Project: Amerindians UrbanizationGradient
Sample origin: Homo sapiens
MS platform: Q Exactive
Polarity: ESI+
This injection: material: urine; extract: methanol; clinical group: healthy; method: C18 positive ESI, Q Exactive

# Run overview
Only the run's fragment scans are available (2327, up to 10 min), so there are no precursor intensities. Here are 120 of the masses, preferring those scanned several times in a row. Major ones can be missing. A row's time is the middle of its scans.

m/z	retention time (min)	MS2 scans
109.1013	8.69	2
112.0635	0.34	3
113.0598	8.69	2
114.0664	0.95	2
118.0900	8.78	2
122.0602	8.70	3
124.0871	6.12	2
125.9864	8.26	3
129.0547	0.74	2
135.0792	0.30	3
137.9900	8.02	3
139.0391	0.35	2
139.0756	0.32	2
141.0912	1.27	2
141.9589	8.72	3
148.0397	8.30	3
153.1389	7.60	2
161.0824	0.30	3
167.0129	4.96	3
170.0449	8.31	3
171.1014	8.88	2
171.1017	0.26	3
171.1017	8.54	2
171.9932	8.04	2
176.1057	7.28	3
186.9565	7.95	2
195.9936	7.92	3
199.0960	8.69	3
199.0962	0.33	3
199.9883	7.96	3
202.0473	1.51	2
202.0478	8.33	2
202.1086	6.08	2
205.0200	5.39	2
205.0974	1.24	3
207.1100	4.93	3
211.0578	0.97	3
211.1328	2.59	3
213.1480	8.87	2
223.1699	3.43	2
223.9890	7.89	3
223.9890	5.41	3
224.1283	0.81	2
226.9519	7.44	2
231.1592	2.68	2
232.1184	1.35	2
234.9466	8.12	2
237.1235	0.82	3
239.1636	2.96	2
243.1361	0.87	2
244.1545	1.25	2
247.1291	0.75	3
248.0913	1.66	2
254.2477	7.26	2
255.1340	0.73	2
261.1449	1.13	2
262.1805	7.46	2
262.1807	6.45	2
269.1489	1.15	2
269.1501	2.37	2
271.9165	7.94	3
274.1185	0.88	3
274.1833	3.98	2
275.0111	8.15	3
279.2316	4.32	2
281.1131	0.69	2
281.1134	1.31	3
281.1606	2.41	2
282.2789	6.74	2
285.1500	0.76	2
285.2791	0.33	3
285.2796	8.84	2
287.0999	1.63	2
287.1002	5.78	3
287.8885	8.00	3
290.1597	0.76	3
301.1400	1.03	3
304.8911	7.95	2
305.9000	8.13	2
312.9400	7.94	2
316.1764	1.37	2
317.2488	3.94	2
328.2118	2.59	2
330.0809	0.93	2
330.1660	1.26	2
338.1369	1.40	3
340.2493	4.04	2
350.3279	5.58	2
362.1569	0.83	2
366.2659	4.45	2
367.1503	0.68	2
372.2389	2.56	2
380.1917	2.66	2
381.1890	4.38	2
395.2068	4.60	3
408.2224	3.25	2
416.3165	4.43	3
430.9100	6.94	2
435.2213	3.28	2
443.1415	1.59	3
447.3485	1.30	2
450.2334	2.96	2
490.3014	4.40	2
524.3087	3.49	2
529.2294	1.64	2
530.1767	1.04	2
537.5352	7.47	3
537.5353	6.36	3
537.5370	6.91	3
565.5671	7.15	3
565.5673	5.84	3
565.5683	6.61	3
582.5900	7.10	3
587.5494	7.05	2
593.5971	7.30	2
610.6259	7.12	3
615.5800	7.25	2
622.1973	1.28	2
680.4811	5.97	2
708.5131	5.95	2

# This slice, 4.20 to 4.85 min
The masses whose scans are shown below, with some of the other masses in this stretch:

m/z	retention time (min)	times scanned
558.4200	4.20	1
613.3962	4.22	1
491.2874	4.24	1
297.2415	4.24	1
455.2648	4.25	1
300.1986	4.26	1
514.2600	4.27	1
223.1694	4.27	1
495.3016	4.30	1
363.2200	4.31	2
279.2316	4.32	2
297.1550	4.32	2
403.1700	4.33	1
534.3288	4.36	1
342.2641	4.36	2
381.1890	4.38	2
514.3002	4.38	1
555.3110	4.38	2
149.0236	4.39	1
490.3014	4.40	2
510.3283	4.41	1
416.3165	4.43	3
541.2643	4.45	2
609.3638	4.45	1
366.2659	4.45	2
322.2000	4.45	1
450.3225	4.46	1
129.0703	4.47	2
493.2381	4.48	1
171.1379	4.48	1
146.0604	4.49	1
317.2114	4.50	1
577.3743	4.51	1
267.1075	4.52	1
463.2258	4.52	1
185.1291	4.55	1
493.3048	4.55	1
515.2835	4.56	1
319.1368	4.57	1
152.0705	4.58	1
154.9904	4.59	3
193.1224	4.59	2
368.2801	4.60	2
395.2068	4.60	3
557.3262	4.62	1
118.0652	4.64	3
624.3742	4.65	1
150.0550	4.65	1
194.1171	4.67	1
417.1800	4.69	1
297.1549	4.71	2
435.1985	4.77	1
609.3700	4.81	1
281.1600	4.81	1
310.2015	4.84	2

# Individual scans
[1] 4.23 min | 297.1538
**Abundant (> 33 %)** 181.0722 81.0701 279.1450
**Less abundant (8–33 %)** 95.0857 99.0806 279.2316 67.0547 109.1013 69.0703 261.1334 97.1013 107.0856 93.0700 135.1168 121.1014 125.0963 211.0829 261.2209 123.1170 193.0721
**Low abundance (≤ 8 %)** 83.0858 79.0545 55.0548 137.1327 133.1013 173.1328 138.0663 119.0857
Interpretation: Likely formula C13H20N4O4 ([M+H]+, ion C13H21N4O4+). Confidence 0.77.
Fragment ions:
- 55.0548 C4H7+
- 67.0547 C5H7+
- 69.0703 C5H9+
- 79.0545 C6H7+
- 81.0701 C6H9+
- 83.0858 C6H11+
- 93.0700 C7H9+
- 95.0857 C7H11+
- 97.1013 C7H13+
- 99.0806 C6H11O+
- 107.0856 C8H11+
- 109.1013 C8H13+
- 119.0857 C9H11+
- 121.1014 C9H13+
- 123.1170 C9H15+
- 125.0963 C8H13O+
- 133.1013 C10H13+
- 135.1168 C10H15+
- 137.1327 C10H17+
- 138.0663 C6H8N3O+
- 181.0722 C7H9N4O2+
- 193.0721 C8H9N4O2+
- 211.0829 C8H11N4O3+ (C5H10O lost)
- 279.1450 C13H19N4O3+ (H2O lost)
Chance of each structure for C13H20N4O4 [M+H]+:
- 1-(5,6-dihydroxyhexyl)-3,7-dimethylpurine-2,6-dione, Cn1cnc2c1c(=O)n(CCCCC(O)CO)c(=O)n2C (0.14)
- 1-(4,5-dihydroxyhexyl)-3,7-dimethylpurine-2,6-dione, CC(O)C(O)CCCn1c(=O)c2c(ncn2C)n(C)c1=O (0.05)
- none of these (0.81)

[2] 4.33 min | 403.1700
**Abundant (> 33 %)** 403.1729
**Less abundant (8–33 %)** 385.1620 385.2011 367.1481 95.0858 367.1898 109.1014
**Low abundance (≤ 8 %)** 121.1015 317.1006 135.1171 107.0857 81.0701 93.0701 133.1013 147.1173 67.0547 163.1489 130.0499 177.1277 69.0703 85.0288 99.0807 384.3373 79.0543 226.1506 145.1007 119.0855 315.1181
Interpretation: Mass differences fit 2 H2O to 367.1481. Small ions: 163.1489 C12H19+, 147.1173 C11H15+, 145.1007 C11H13+, 135.1171 C10H15+, 133.1013 C10H13+, 130.0499 C5H8NO3+, 121.1015 C9H13+, 119.0855 C9H11+, 109.1014 C8H13+, 107.0857 C8H11+, 99.0807 C6H11O+, 95.0858 C7H11+, 93.0701 C7H9+, 85.0288 C4H5O2+, 81.0701 C6H9+, 79.0543 C6H7+, 69.0703 C5H9+, 67.0547 C5H7+. No confident formula. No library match.

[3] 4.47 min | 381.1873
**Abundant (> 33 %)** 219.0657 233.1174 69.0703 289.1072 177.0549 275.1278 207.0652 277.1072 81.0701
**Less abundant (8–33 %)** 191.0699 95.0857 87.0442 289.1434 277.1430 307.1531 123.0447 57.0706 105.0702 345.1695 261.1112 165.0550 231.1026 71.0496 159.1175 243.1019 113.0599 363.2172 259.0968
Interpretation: Small ions: 159.1175 C12H15+, 123.0447 C7H7O2+, 105.0702 C8H9+, 95.0857 C7H11+, 87.0442 C4H7O2+, 81.0701 C6H9+, 71.0496 C4H7O+, 69.0703 C5H9+, 57.0706 C4H9+. No confident formula. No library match.

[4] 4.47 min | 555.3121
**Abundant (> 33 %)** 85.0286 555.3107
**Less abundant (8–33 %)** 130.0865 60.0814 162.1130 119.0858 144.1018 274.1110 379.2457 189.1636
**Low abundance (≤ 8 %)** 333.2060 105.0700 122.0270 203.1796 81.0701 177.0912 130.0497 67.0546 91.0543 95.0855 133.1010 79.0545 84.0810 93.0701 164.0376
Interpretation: Small ions: 162.1130 C7H16NO3+, 130.0497 C5H8NO3+, 119.0858 C9H11+, 105.0700 C8H9+, 91.0543 C7H7+, 85.0286 C4H5O2+, 81.0701 C6H9+, 67.0546 C5H7+, 60.0814 C3H10N+. Possible markers: 85.0286 (the acylcarnitine marker). No confident formula. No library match.

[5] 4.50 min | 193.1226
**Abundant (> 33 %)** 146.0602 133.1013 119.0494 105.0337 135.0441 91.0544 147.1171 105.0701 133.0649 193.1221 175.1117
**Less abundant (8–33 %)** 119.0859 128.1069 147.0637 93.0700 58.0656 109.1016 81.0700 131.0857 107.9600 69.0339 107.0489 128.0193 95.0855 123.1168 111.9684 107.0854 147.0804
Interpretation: Composition C12H17O2+; not identified further. Confidence 0.99.
Fragment ions:
- 69.0339 C4H5O+
- 81.0700 C6H9+
- 91.0544 C7H7+
- 93.0700 C7H9+
- 95.0855 C7H11+ (C5H6O2 lost)
- 105.0337 C7H5O+ (C5H12O lost)
- 105.0701 C8H9+ (C4H8O2 lost)
- 107.0489 C7H7O+ (C5H10O lost)
- 107.0854 C8H11+ (C4H6O2 lost)
- 109.1016 C8H13+ (C4H4O2 lost)
- 119.0494 C8H7O+ (C4H10O lost)
- 119.0859 C9H11+ (C3H6O2 lost)
- 123.1168 C9H15+ (C3H2O2 lost)
- 131.0857 C10H11+ (C2H6O2 lost)
- 133.0649 C9H9O+ (C3H8O lost)
- 133.1013 C10H13+ (C2H4O2 lost)
- 135.0441 C8H7O2+ (C4H10 lost)
- 147.0804 C10H11O+ (C2H6O lost)
- 147.1171 C11H15+ (CH2O2 lost)
- 175.1117 C12H15O+ (H2O lost)
- 193.1221 C12H17O2+ (precursor)

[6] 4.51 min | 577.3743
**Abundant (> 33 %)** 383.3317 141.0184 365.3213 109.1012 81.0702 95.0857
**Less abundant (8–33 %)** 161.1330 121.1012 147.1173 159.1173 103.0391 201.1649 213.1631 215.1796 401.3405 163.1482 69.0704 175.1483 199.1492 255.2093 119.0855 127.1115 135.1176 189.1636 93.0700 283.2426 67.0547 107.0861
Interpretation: Tentative composition C33H53O8+. Confidence 0.74. Likely class: Steroids and steroid derivatives.
Fragment ions:
- 67.0547 C5H7+
- 69.0704 C5H9+
- 81.0702 C6H9+
- 93.0700 C7H9+
- 95.0857 C7H11+
- 103.0391 C4H7O3+
- 107.0861 C8H11+
- 109.1012 C8H13+
- 119.0855 C9H11+
- 121.1012 C9H13+
- 127.1115 C8H15O+
- 135.1176 C10H15+
- 141.0184 C6H5O4+
- 147.1173 C11H15+
- 159.1173 C12H15+
- 161.1330 C12H17+
- 163.1482 C12H19+
- 175.1483 C13H19+
- 189.1636 C14H21+
- 199.1492 C15H19+
- 201.1649 C15H21+
- 213.1631 C16H21+
- 215.1796 C16H23+
- 283.2426 C21H31+
- 365.3213 C27H41+
- 383.3317 C27H43O+
- 401.3405 C27H45O2+

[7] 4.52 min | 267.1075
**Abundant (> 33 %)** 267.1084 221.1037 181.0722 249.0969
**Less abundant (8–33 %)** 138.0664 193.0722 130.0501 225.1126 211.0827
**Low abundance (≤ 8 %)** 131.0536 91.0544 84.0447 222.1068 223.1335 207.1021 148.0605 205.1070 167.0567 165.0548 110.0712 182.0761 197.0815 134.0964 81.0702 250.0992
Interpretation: Tentatively 1-(3-carboxypropyl)-3,7-dimethylxanthine, Cn1cnc2c1c(=O)n(CCCC(=O)O)c(=O)n2C (C11H14N4O4, [M+H]+). Confidence 0.56. Likely class: Imidazopyrimidines.
Fragment ions:
- 84.0447 C4H6NO+
- 91.0544 C7H7+
- 130.0501 C5H8NO3+
- 138.0664 C6H8N3O+
- 181.0722 C7H9N4O2+ (C4H6O2 lost)
- 193.0722 C8H9N4O2+ (C3H6O2 lost)
- 211.0827 C8H11N4O3+ (C3H4O lost)
- 221.1037 C10H13N4O2+ (CH2O2 lost)
- 267.1084 C11H15N4O4+ (precursor)
Chance of each structure for C11H14N4O4 [M+H]+:
- 1-(3-carboxypropyl)-3,7-dimethylxanthine, Cn1cnc2c1c(=O)n(CCCC(=O)O)c(=O)n2C (0.56)
- none of these (0.44)

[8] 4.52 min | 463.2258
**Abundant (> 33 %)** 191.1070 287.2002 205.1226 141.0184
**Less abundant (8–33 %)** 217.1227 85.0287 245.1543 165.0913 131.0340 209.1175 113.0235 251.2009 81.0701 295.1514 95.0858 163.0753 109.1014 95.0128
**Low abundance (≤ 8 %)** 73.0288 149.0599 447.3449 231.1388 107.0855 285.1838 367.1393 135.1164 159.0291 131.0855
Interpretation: Small ions: 113.0235 C5H5O3+, 109.1014 C8H13+, 95.0858 C7H11+, 95.0128 C5H3O2+, 85.0287 C4H5O2+, 81.0701 C6H9+, 73.0288 C3H5O2+. Tentative formulas, best first: C24H35N2O5S+ 0.23. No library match.

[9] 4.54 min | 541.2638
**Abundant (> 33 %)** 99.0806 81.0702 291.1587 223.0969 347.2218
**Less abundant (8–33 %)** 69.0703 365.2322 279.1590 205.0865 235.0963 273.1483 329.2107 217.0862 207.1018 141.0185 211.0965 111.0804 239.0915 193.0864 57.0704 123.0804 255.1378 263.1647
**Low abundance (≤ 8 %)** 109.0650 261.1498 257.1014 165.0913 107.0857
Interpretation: Tentative composition C27H41O11+. Confidence 0.74.
Fragment ions:
- 57.0704 C4H9+
- 69.0703 C5H9+
- 81.0702 C6H9+
- 99.0806 C6H11O+
- 107.0857 C8H11+
- 109.0650 C7H9O+
- 111.0804 C7H11O+
- 123.0804 C8H11O+
- 141.0185 C6H5O4+
- 165.0913 C10H13O2+
- 193.0864 C11H13O3+
- 205.0865 C12H13O3+
- 207.1018 C12H15O3+
- 211.0965 C11H15O4+
- 217.0862 C13H13O3+
- 223.0969 C12H15O4+
- 235.0963 C13H15O4+
- 239.0915 C12H15O5+
- 255.1378 C17H19O2+
- 257.1014 C12H17O6+
- 261.1498 C16H21O3+
- 263.1647 C16H23O3+
- 273.1483 C17H21O3+
- 279.1590 C16H23O4+
- 291.1587 C17H23O4+
- 329.2107 C21H29O3+
- 347.2218 C21H31O4+
- 365.2322 C21H33O5+

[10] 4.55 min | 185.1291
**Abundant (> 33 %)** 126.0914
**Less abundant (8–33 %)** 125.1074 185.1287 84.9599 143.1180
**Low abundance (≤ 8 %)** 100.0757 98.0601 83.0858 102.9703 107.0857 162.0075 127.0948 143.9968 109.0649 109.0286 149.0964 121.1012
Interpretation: Likely formula C9H16N2O2 ([M+H]+, ion C9H17N2O2+). Confidence 0.87.
Fragment ions:
- 83.0858 C6H11+
- 98.0601 C5H8NO+ (C4H9NO lost)
- 100.0757 C5H10NO+ (C4H7NO lost)
- 125.1074 C7H13N2+ (C2H4O2 lost)
- 126.0914 C7H12NO+ (C2H5NO lost)
- 143.1180 C7H15N2O+ (C2H2O lost)
- 185.1287 C9H17N2O2+ (precursor)
Chance of each structure for C9H16N2O2 [M+H]+:
- N-[3-(2-oxopyrrolidin-1-yl)propyl]acetamide, CC(=O)NCCCN1CCCC1=O (0.43)
- none of these (0.57)

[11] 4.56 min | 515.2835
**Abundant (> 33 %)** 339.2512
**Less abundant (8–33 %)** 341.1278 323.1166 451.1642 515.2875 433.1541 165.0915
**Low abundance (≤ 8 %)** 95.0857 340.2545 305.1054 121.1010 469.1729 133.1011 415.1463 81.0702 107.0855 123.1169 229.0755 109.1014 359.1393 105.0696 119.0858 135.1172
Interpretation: Likely formula C24H44O10 ([M+Na]+, ion C24H44NaO10+). Another ion of the same compound would help confirm this. Confidence 0.75.
Fragment ions:
- 95.0857 C7H11+
- 121.1010 C9H13+
- 133.1011 C10H13+
- 165.0915 C10H13O2+
- 339.2512 C18H36NaO4+
- 515.2875 C24H44NaO10+ (precursor)

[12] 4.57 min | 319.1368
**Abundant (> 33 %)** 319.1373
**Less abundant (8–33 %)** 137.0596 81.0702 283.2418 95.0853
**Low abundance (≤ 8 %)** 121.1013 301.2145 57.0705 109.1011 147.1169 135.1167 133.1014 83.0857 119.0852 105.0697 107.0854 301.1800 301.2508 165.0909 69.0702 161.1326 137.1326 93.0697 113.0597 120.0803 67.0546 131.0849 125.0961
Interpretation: Likely formula C13H20N4O4 ([M+Na]+, ion C13H20N4NaO4+). Another ion of the same compound would help confirm this. Confidence 0.74.
Fragment ions:
- 57.0705 C4H9+
- 67.0546 C5H7+
- 69.0702 C5H9+
- 81.0702 C6H9+
- 83.0857 C6H11+
- 93.0697 C7H9+
- 95.0853 C7H11+
- 105.0697 C8H9+
- 107.0854 C8H11+
- 109.1011 C8H13+
- 113.0597 C6H9O2+
- 119.0852 C9H11+
- 120.0803 C8H10N+
- 121.1013 C9H13+
- 125.0961 C8H13O+
- 131.0849 C10H11+
- 133.1014 C10H13+
- 135.1167 C10H15+
- 137.0596 C8H9O2+
- 137.1326 C10H17+
- 147.1169 C11H15+
- 165.0909 C10H13O2+
- 319.1373 C13H20N4NaO4+ (precursor)

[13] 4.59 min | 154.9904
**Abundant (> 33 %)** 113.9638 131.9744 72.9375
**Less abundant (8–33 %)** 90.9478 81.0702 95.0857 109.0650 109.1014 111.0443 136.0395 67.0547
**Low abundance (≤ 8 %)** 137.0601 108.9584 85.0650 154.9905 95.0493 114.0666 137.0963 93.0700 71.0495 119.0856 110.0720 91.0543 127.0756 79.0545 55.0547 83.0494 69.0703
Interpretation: Likely inorganic or metal-containing ion. Confidence 0.80.

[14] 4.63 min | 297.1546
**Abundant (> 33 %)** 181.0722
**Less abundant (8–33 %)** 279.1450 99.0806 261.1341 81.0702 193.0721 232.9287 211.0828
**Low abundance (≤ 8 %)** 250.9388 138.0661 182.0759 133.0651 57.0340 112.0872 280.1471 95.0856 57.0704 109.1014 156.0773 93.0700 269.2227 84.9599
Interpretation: Likely formula C13H20N4O4 ([M+H]+, ion C13H21N4O4+). Confidence 0.98. Likely class: Imidazopyrimidines.
Fragment ions:
- 81.0702 C6H9+
- 99.0806 C6H11O+
- 138.0661 C6H8N3O+
- 181.0722 C7H9N4O2+
- 193.0721 C8H9N4O2+
- 211.0828 C8H11N4O3+ (C5H10O lost)
- 261.1341 C13H17N4O2+ (2 H2O lost)
- 279.1450 C13H19N4O3+ (H2O lost)
Chance of each structure for C13H20N4O4 [M+H]+:
- 1-(5,6-dihydroxyhexyl)-3,7-dimethylpurine-2,6-dione, Cn1cnc2c1c(=O)n(CCCCC(O)CO)c(=O)n2C (0.08)
- 1-(4,5-dihydroxyhexyl)-3,7-dimethylpurine-2,6-dione, CC(O)C(O)CCCn1c(=O)c2c(ncn2C)n(C)c1=O (0.05)
- none of these (0.87)

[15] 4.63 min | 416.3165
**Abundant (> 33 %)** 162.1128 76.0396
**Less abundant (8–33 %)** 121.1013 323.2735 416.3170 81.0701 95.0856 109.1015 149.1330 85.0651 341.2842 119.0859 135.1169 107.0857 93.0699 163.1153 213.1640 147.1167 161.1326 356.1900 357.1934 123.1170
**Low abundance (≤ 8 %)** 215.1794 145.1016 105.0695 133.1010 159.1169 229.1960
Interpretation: Composition C26H42NO3+; not identified further. Confidence 0.98. Likely class: Steroids and steroid derivatives. A better scan would help confirm this.
Fragment ions:
- 76.0396 C2H6NO2+
- 81.0701 C6H9+
- 85.0651 C5H9O+
- 93.0699 C7H9+
- 95.0856 C7H11+
- 105.0695 C8H9+
- 107.0857 C8H11+
- 109.1015 C8H13+
- 119.0859 C9H11+
- 121.1013 C9H13+
- 123.1170 C9H15+
- 133.1010 C10H13+
- 135.1169 C10H15+
- 145.1016 C11H13+
- 147.1167 C11H15+
- 149.1330 C11H17+
- 159.1169 C12H15+
- 161.1326 C12H17+
- 162.1128 C7H16NO3+
- 213.1640 C16H21+
- 215.1794 C16H23+
- 229.1960 C17H25+
- 323.2735 C24H35+ (C2H7NO3 lost)
- 341.2842 C24H37O+ (C2H5NO2 lost)
- 416.3170 C26H42NO3+ (precursor)

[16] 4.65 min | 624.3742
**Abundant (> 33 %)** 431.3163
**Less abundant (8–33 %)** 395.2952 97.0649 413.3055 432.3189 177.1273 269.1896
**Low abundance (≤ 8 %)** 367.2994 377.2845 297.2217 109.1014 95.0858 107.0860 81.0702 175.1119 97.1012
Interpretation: Likely formula C33H50O10 ([M+NH4]+, ion C33H54NO10+). Confidence 0.89. Likely class: Steroids and steroid derivatives. A better scan would help confirm this.
Fragment ions:
- 95.0858 C7H11+
- 97.0649 C6H9O+
- 109.1014 C8H13+
- 177.1273 C12H17O+
- 269.1896 C19H25O+
- 297.2217 C21H29O+
- 367.2994 C26H39O+
- 395.2952 C27H39O2+
- 413.3055 C27H41O3+
- 431.3163 C27H43O4+

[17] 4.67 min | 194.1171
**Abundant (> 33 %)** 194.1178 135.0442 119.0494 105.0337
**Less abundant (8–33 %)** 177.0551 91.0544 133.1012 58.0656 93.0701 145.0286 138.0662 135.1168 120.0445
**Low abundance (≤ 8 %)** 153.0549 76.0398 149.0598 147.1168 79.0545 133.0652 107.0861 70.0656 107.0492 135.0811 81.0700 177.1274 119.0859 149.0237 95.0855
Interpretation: Tentative composition C11H16NO2+. Confidence 0.57.
Fragment ions:
- 58.0656 C3H8N+
- 70.0656 C4H8N+
- 76.0398 C2H6NO2+
- 79.0545 C6H7+
- 81.0700 C6H9+
- 91.0544 C7H7+
- 93.0701 C7H9+
- 95.0855 C7H11+ (C4H5NO2 lost)
- 105.0337 C7H5O+ (C4H11NO lost)
- 107.0492 C7H7O+ (C4H9NO lost)
- 107.0861 C8H11+ (C3H5NO2 lost)
- 119.0494 C8H7O+ (C3H9NO lost)
- 119.0859 C9H11+ (C2H5NO2 lost)
- 120.0445 C7H6NO+ (C4H10O lost)
- 133.0652 C9H9O+ (C2H7NO lost)
- 133.1012 C10H13+ (CH3NO2 lost)
- 135.0442 C8H7O2+ (C3H9N lost)
- 135.0811 C9H11O+ (C2H5NO lost)
- 135.1168 C10H15+ (CHNO2 lost)
- 149.0598 C9H9O2+ (C2H7N lost)
- 194.1178 C11H16NO2+ (precursor)

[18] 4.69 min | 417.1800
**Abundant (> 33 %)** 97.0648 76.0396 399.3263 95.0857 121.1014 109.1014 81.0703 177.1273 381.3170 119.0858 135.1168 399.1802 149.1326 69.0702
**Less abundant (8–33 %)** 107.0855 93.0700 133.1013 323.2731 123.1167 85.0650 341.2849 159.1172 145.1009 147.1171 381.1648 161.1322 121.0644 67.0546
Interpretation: Small ions: 161.1322 C12H17+, 159.1172 C12H15+, 149.1326 C11H17+, 147.1171 C11H15+, 145.1009 C11H13+, 135.1168 C10H15+, 133.1013 C10H13+, 123.1167 C9H15+, 121.1014 C9H13+, 119.0858 C9H11+, 109.1014 C8H13+, 107.0855 C8H11+, 95.0857 C7H11+, 93.0700 C7H9+, 85.0650 C5H9O+, 81.0703 C6H9+, 76.0396 C2H6NO2+, 69.0702 C5H9+, 67.0546 C5H7+. No confident formula. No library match.

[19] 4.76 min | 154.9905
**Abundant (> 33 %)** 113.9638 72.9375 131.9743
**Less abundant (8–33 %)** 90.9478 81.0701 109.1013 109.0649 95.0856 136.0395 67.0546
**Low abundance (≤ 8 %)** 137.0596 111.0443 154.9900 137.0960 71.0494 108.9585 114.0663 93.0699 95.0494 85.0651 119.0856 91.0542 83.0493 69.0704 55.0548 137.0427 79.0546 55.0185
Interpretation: Likely inorganic or metal-containing ion. Confidence 0.80.

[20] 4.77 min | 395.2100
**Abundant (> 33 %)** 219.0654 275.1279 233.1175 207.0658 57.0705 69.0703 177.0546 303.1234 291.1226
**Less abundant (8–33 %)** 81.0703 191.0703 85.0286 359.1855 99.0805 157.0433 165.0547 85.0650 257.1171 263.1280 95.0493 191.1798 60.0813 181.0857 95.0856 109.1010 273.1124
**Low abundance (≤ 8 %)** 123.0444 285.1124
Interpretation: Reads as calcium adduct ion (CaC15H35N2O7+). Confidence 0.56.

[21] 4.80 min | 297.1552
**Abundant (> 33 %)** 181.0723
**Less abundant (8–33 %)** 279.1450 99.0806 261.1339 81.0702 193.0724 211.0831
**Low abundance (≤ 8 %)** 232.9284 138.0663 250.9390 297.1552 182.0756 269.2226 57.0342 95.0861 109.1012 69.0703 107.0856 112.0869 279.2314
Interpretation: Likely formula C13H20N4O4 ([M+H]+, ion C13H21N4O4+). Confidence 0.99. Likely class: Imidazopyrimidines.
Fragment ions:
- 81.0702 C6H9+
- 99.0806 C6H11O+
- 138.0663 C6H8N3O+
- 181.0723 C7H9N4O2+
- 193.0724 C8H9N4O2+
- 211.0831 C8H11N4O3+ (C5H10O lost)
- 261.1339 C13H17N4O2+ (2 H2O lost)
- 279.1450 C13H19N4O3+ (H2O lost)
- 297.1552 C13H21N4O4+ (precursor)
Chance of each structure for C13H20N4O4 [M+H]+:
- 1-(5,6-dihydroxyhexyl)-3,7-dimethylpurine-2,6-dione, Cn1cnc2c1c(=O)n(CCCCC(O)CO)c(=O)n2C (0.08)
- 1-(4,5-dihydroxyhexyl)-3,7-dimethylpurine-2,6-dione, CC(O)C(O)CCCn1c(=O)c2c(ncn2C)n(C)c1=O (0.05)
- none of these (0.87)

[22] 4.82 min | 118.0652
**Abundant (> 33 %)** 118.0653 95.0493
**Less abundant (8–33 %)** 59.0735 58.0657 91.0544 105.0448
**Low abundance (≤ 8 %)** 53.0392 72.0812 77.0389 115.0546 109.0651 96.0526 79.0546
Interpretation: Composition C8H8N+; not identified further.

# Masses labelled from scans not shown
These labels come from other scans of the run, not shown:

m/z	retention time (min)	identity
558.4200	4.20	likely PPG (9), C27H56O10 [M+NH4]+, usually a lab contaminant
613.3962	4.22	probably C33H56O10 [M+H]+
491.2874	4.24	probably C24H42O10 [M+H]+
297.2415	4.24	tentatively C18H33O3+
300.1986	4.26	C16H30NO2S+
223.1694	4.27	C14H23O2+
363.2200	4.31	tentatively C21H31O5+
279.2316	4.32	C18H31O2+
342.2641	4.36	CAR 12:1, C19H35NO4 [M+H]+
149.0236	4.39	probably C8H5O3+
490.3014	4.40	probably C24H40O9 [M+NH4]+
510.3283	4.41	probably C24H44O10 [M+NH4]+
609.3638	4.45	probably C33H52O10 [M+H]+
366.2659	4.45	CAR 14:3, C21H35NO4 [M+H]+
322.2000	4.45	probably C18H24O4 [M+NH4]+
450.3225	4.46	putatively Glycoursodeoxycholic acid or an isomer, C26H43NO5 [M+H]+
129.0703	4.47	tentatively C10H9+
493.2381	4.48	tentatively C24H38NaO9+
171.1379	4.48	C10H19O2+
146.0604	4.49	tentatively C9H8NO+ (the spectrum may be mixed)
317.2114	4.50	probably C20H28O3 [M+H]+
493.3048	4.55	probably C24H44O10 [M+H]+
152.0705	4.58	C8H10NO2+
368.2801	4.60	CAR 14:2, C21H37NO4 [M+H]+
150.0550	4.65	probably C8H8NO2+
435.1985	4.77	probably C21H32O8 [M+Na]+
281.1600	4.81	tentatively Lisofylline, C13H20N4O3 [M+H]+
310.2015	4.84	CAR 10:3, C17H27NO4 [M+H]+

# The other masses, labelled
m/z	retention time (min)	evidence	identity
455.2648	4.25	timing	probably [M+H-2H2O]+ of the molecule that gives 491.2874 (C24H42O10)
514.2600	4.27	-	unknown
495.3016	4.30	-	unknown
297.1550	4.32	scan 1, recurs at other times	probably C13H20N4O4 [M+H]+ (perhaps background, or a peak's tail)
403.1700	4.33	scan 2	unknown
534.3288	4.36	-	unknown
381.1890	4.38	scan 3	unknown
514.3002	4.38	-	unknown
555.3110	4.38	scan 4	unknown
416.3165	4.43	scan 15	probably C26H42NO3+
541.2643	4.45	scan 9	tentatively C27H41O11+
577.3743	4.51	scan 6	tentatively C33H53O8+
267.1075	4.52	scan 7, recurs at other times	tentatively 1-(3-carboxypropyl)-3,7-dimethylxanthine, C11H14N4O4 [M+H]+ (perhaps background, or a peak's tail)
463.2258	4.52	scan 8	unknown
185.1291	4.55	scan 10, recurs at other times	probably C9H16N2O2 [M+H]+ (perhaps background, or a peak's tail)
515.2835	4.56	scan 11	probably C24H44O10 [M+Na]+
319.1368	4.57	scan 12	probably C13H20N4O4 [M+Na]+
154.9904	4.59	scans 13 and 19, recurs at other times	probably an inorganic or metal-containing ion (perhaps background, or a peak's tail)
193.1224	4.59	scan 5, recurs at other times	C12H17O2+ (perhaps background, or a peak's tail)
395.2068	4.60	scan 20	probably a calcium adduct ion
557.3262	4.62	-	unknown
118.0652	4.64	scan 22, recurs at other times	probably C8H8N+ (perhaps background, or a peak's tail)
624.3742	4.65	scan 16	probably C33H50O10 [M+NH4]+
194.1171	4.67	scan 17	tentatively C11H16NO2+
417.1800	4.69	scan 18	unknown
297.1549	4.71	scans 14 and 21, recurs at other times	probably C13H20N4O4 [M+H]+ (perhaps background, or a peak's tail)
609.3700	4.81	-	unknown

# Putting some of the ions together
- At 4.24 min, 2 masses probably come from one molecule, C24H42O10: 491.2874 [M+H]+ and 455.2648 [M+H-2H2O]+.